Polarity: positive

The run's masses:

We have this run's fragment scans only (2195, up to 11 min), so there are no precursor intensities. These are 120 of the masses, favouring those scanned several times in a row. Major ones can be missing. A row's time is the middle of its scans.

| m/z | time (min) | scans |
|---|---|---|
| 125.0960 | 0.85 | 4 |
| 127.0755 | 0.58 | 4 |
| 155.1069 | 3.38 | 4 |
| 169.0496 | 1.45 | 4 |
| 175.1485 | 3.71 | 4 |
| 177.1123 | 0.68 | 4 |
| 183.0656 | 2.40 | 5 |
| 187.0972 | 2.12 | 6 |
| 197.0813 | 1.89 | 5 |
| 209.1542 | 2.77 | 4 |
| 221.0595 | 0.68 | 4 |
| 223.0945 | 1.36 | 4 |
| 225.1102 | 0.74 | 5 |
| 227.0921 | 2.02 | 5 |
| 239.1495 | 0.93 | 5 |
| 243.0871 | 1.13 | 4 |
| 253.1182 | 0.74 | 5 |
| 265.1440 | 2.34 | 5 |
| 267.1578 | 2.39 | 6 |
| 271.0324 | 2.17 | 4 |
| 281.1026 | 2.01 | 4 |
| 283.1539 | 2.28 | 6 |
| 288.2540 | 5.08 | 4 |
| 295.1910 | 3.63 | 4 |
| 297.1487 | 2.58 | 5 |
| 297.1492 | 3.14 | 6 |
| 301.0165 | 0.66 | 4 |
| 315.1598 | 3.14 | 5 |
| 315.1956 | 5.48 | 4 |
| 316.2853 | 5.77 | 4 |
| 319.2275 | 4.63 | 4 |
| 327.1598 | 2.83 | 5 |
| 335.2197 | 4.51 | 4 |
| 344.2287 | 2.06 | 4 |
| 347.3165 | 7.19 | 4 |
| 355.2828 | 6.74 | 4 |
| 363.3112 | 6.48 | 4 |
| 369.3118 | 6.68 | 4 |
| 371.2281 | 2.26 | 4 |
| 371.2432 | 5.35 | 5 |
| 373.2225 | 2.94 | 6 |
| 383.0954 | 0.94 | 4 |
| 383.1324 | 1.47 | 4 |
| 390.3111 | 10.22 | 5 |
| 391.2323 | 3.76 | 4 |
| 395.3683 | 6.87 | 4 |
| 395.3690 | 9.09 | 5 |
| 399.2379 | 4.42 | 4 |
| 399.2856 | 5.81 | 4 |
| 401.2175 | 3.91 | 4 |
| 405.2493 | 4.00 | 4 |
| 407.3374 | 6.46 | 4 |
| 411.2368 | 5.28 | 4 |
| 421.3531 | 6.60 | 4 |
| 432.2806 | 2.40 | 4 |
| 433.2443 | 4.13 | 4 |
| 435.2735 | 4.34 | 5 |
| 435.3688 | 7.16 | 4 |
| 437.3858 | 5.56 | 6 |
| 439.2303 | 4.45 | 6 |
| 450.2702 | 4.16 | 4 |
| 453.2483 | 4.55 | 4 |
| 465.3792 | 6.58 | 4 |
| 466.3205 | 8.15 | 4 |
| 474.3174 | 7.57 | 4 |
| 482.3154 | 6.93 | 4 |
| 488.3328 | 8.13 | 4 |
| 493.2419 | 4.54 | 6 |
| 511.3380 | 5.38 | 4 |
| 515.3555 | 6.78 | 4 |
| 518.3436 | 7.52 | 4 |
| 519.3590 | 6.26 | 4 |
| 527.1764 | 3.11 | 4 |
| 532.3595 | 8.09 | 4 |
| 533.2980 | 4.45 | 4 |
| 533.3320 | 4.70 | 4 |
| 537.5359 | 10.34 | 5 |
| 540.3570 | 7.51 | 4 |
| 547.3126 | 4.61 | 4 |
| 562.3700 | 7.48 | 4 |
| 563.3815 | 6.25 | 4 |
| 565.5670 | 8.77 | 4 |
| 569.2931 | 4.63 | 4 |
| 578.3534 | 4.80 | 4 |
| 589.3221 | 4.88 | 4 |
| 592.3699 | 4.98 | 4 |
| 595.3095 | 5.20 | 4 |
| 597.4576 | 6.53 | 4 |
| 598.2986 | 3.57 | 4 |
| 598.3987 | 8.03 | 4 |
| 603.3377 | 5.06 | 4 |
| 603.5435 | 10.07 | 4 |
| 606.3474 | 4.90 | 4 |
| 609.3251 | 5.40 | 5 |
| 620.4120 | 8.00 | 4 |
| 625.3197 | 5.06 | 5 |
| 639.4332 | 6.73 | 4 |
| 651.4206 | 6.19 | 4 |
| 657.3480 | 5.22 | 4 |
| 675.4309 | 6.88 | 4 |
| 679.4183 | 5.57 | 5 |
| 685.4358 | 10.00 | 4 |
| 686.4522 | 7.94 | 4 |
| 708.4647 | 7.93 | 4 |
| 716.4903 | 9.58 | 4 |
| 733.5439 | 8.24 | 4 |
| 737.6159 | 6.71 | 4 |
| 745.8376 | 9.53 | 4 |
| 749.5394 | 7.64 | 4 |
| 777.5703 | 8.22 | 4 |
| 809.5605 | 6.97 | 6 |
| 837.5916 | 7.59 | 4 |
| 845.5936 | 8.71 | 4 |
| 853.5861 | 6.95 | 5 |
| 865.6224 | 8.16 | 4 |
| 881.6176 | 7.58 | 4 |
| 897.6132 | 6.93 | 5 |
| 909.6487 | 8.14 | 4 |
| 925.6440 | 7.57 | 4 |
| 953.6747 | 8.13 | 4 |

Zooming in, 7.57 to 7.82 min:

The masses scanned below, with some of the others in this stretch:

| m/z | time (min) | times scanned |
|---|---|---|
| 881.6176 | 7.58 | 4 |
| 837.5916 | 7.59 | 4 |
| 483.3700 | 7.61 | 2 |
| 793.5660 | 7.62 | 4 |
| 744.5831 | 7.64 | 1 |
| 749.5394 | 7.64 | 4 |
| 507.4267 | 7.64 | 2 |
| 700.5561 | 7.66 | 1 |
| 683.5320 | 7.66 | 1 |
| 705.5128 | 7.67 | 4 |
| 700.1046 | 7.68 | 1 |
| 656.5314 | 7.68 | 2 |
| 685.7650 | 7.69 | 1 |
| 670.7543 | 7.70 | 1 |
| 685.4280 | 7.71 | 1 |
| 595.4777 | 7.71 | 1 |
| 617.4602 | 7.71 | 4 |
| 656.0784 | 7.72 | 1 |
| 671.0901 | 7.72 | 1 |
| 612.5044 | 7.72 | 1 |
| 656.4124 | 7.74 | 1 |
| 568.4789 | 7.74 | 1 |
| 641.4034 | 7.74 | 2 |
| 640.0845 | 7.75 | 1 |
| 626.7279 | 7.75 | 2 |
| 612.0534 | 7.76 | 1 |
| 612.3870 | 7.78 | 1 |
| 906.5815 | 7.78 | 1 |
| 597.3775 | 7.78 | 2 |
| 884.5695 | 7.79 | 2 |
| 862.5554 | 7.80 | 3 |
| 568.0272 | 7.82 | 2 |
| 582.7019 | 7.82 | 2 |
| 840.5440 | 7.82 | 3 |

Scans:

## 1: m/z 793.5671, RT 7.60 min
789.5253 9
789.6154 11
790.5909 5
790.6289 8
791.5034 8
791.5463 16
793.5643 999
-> Best ion formula, uncertain: C40H82NaO13+. This ion alone may not settle the call.

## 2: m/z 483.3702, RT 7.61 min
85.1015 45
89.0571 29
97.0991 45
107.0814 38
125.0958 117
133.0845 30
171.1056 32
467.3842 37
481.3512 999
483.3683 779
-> Best ion formula, uncertain: C28H51O6+. A better scan would help confirm this.

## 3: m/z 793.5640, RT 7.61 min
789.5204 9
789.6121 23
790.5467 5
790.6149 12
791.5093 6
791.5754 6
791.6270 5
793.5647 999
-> Best ion formula, uncertain: C40H82NaO13+. This ion alone may not settle the call.

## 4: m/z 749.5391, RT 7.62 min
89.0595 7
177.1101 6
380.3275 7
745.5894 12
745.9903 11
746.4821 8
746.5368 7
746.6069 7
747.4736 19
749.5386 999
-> Best ion formula, uncertain: C38H78NaO12+. This ion alone may not settle the call.

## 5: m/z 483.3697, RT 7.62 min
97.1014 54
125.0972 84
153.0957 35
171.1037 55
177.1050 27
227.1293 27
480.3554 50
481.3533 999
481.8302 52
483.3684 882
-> Best ion formula, uncertain: C28H51O6+. A better scan would help confirm this.

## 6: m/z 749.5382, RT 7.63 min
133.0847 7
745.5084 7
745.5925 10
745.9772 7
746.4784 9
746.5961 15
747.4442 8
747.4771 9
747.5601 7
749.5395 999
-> Best ion formula, uncertain: C38H78NaO12+. This ion alone may not settle the call.

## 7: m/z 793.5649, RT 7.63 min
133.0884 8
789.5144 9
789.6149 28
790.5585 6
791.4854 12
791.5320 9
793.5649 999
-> Best ion formula, uncertain: C40H82NaO13+. This ion alone may not settle the call.

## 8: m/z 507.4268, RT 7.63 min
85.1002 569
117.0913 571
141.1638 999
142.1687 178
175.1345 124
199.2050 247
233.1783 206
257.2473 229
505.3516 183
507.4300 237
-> C28H59O7+; most likely C28H58O7 as [M+H]+. No structure assigned. A better scan would help confirm this. Confidence 0.76.
Candidates for C28H58O7 [M+H]+, with the chance of each:
- CCCCCCCCCCOCC(C)OCC(C)OCC(C)OCC(C)OCC(C)OCC(C)O (in silico), p=10%
- something else, p=90%
Peak formulas, by exact mass:
- 117.0913 C6H13O2+
- 141.1638 C10H21+
- 199.2050 C13H27O+
- 257.2473 C16H33O2+
- 507.4300 precursor

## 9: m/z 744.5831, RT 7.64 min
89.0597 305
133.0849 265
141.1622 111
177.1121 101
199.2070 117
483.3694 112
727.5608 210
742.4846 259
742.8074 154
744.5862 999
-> Best ion formula, uncertain: C38H82NO12+.

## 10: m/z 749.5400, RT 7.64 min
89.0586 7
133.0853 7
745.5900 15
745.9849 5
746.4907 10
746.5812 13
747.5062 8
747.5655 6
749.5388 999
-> Best ion formula, uncertain: C38H78NaO12+. This ion alone may not settle the call.

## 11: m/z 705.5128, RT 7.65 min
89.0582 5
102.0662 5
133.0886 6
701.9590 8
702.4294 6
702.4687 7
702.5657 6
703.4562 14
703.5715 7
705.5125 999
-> Best ion formula, uncertain: C36H74NaO11+. This ion alone may not settle the call.

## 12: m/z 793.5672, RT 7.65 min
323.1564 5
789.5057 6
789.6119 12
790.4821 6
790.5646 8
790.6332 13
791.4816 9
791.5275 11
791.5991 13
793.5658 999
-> Best ion formula, uncertain: C40H82NaO13+. This ion alone may not settle the call.

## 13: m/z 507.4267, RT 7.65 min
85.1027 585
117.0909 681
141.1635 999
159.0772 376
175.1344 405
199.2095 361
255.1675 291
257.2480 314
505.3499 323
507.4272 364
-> Best ion formula, uncertain: C28H59O7+. A better scan would help confirm this.

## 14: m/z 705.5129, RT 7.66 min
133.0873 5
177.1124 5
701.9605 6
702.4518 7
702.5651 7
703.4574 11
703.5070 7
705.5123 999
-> Best ion formula, uncertain: C36H74NaO11+. This ion alone may not settle the call.

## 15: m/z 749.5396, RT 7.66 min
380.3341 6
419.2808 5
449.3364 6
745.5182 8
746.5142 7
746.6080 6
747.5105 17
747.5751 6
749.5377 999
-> Best ion formula, uncertain: C38H78NaO12+. This ion alone may not settle the call.

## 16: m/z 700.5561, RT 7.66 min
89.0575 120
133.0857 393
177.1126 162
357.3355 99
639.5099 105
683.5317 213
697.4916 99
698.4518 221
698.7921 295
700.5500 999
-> Fragments with one fitting formula: 133.0857 C6H13O3+. Formula: undetermined. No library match.

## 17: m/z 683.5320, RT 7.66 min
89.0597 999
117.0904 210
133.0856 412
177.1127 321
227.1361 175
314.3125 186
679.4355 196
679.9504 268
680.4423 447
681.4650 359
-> C36H75O11+; most likely C36H74O11 as [M+H]+. No structure assigned.

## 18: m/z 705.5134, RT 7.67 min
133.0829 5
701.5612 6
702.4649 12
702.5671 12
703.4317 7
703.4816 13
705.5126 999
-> Appears at about the same time as scan 17, and the two masses fit one molecule, C36H74O11, as [M+H]+ there and [M+Na]+ here. That would make the ion C36H74NaO11+.

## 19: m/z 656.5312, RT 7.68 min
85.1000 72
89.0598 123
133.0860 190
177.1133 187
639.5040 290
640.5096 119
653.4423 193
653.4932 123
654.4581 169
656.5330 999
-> C34H74NO10+; most likely C34H70O10 as [M+NH4]+. No structure assigned.

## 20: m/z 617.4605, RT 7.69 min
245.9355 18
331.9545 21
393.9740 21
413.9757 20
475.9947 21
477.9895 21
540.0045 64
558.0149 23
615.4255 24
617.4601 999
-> Best ion formula, uncertain: C32H66NaO9+. This ion alone may not settle the call.

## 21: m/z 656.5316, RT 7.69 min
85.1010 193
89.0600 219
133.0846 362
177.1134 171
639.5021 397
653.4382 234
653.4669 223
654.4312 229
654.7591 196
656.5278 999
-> C34H74NO10+; most likely C34H70O10 as [M+NH4]+. No structure assigned.

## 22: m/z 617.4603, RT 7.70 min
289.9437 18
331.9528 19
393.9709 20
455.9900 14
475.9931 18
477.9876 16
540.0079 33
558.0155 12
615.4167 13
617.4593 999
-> Best ion formula, uncertain: C32H66NaO9+. This ion alone may not settle the call.

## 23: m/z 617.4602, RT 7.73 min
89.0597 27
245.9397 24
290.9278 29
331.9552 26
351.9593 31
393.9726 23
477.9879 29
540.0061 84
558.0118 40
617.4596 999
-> Best ion formula, uncertain: C32H66NaO9+. This ion alone may not settle the call.

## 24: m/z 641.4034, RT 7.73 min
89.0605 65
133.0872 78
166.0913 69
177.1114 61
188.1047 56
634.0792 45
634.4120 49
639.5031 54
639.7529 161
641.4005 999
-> Best ion formula, uncertain: C36H58NaO8+. A better scan would help confirm this.

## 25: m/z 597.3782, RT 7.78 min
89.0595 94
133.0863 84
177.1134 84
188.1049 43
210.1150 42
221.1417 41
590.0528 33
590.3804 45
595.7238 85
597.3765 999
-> Fragments with one fitting formula: 133.0863 C6H13O3+, 89.0595 C4H9O2+. Formula: undetermined. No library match.

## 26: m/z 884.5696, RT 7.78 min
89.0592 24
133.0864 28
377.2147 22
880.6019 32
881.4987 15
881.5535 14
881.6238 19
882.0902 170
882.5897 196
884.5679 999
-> Fragments with one fitting formula: 133.0864 C6H13O3+, 89.0592 C4H9O2+. Formula: undetermined. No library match.

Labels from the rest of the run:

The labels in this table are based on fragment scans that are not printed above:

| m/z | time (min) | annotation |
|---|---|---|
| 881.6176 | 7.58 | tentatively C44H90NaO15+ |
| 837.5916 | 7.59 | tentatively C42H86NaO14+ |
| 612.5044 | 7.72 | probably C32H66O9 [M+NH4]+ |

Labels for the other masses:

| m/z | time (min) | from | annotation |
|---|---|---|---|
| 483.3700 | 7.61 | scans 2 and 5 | tentatively C28H51O6+ |
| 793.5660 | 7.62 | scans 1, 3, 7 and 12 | tentatively C40H82NaO13+ |
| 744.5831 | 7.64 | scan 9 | tentatively C38H82NO12+ |
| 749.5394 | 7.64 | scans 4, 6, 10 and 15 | tentatively C38H78NaO12+ |
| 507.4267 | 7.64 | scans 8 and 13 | probably C28H58O7 [M+H]+ |
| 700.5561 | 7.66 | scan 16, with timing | probably [M+NH4]+ of the molecule that gives 683.5320 (C36H74O11) |
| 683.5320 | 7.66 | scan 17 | probably C36H74O11 [M+H]+ |
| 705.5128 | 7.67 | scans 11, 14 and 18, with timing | probably [M+Na]+ of the molecule that gives 683.5320 (C36H74O11) |
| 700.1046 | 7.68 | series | probably an ethoxylated polymer, in a series with steps of C2H4O |
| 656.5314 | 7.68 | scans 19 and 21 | probably C34H70O10 [M+NH4]+ |
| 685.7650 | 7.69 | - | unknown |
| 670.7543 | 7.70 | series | probably an ethoxylated polymer, in a series with steps of C2H4O |
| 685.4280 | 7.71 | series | probably an ethoxylated polymer, in a series with steps of C2H4O |
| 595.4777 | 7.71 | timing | probably [M+H]+ of the molecule that gives 612.5044 (C32H66O9) |
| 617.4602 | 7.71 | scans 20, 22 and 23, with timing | probably [M+Na]+ of the molecule that gives 612.5044 (C32H66O9) |
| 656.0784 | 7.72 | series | probably an ethoxylated polymer, in a series with steps of C2H4O |
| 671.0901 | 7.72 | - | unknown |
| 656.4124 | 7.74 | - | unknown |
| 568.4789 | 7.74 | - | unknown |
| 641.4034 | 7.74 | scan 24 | tentatively C36H58NaO8+, in a PEG-type series, so probably a contaminant |
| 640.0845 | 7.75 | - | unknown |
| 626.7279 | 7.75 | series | probably an ethoxylated polymer, in a series with steps of C2H4O |
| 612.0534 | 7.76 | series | probably an ethoxylated polymer, in a series with steps of C2H4O |
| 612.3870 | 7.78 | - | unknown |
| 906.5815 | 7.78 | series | probably an ethoxylated polymer, in a series with steps of C2H4O |
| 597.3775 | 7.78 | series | probably an ethoxylated polymer, in a series with steps of C2H4O |
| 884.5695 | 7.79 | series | probably an ethoxylated polymer, in a series with steps of C2H4O |
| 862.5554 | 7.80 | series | probably an ethoxylated polymer, in a series with steps of C2H4O |
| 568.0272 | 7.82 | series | probably an ethoxylated polymer, in a series with steps of C2H4O |
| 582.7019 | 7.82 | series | probably an ethoxylated polymer, in a series with steps of C2H4O |
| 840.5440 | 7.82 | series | probably an ethoxylated polymer, in a series with steps of C2H4O |

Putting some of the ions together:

- At 7.66 min, 3 masses probably come from one molecule, C36H74O11: 683.5320 [M+H]+, 705.5128 [M+Na]+ and 700.5561 [M+NH4]+.
- At 7.72 min, 3 masses probably come from one molecule, C32H66O9: 612.5044 [M+NH4]+, 595.4777 [M+H]+ and 617.4602 [M+Na]+.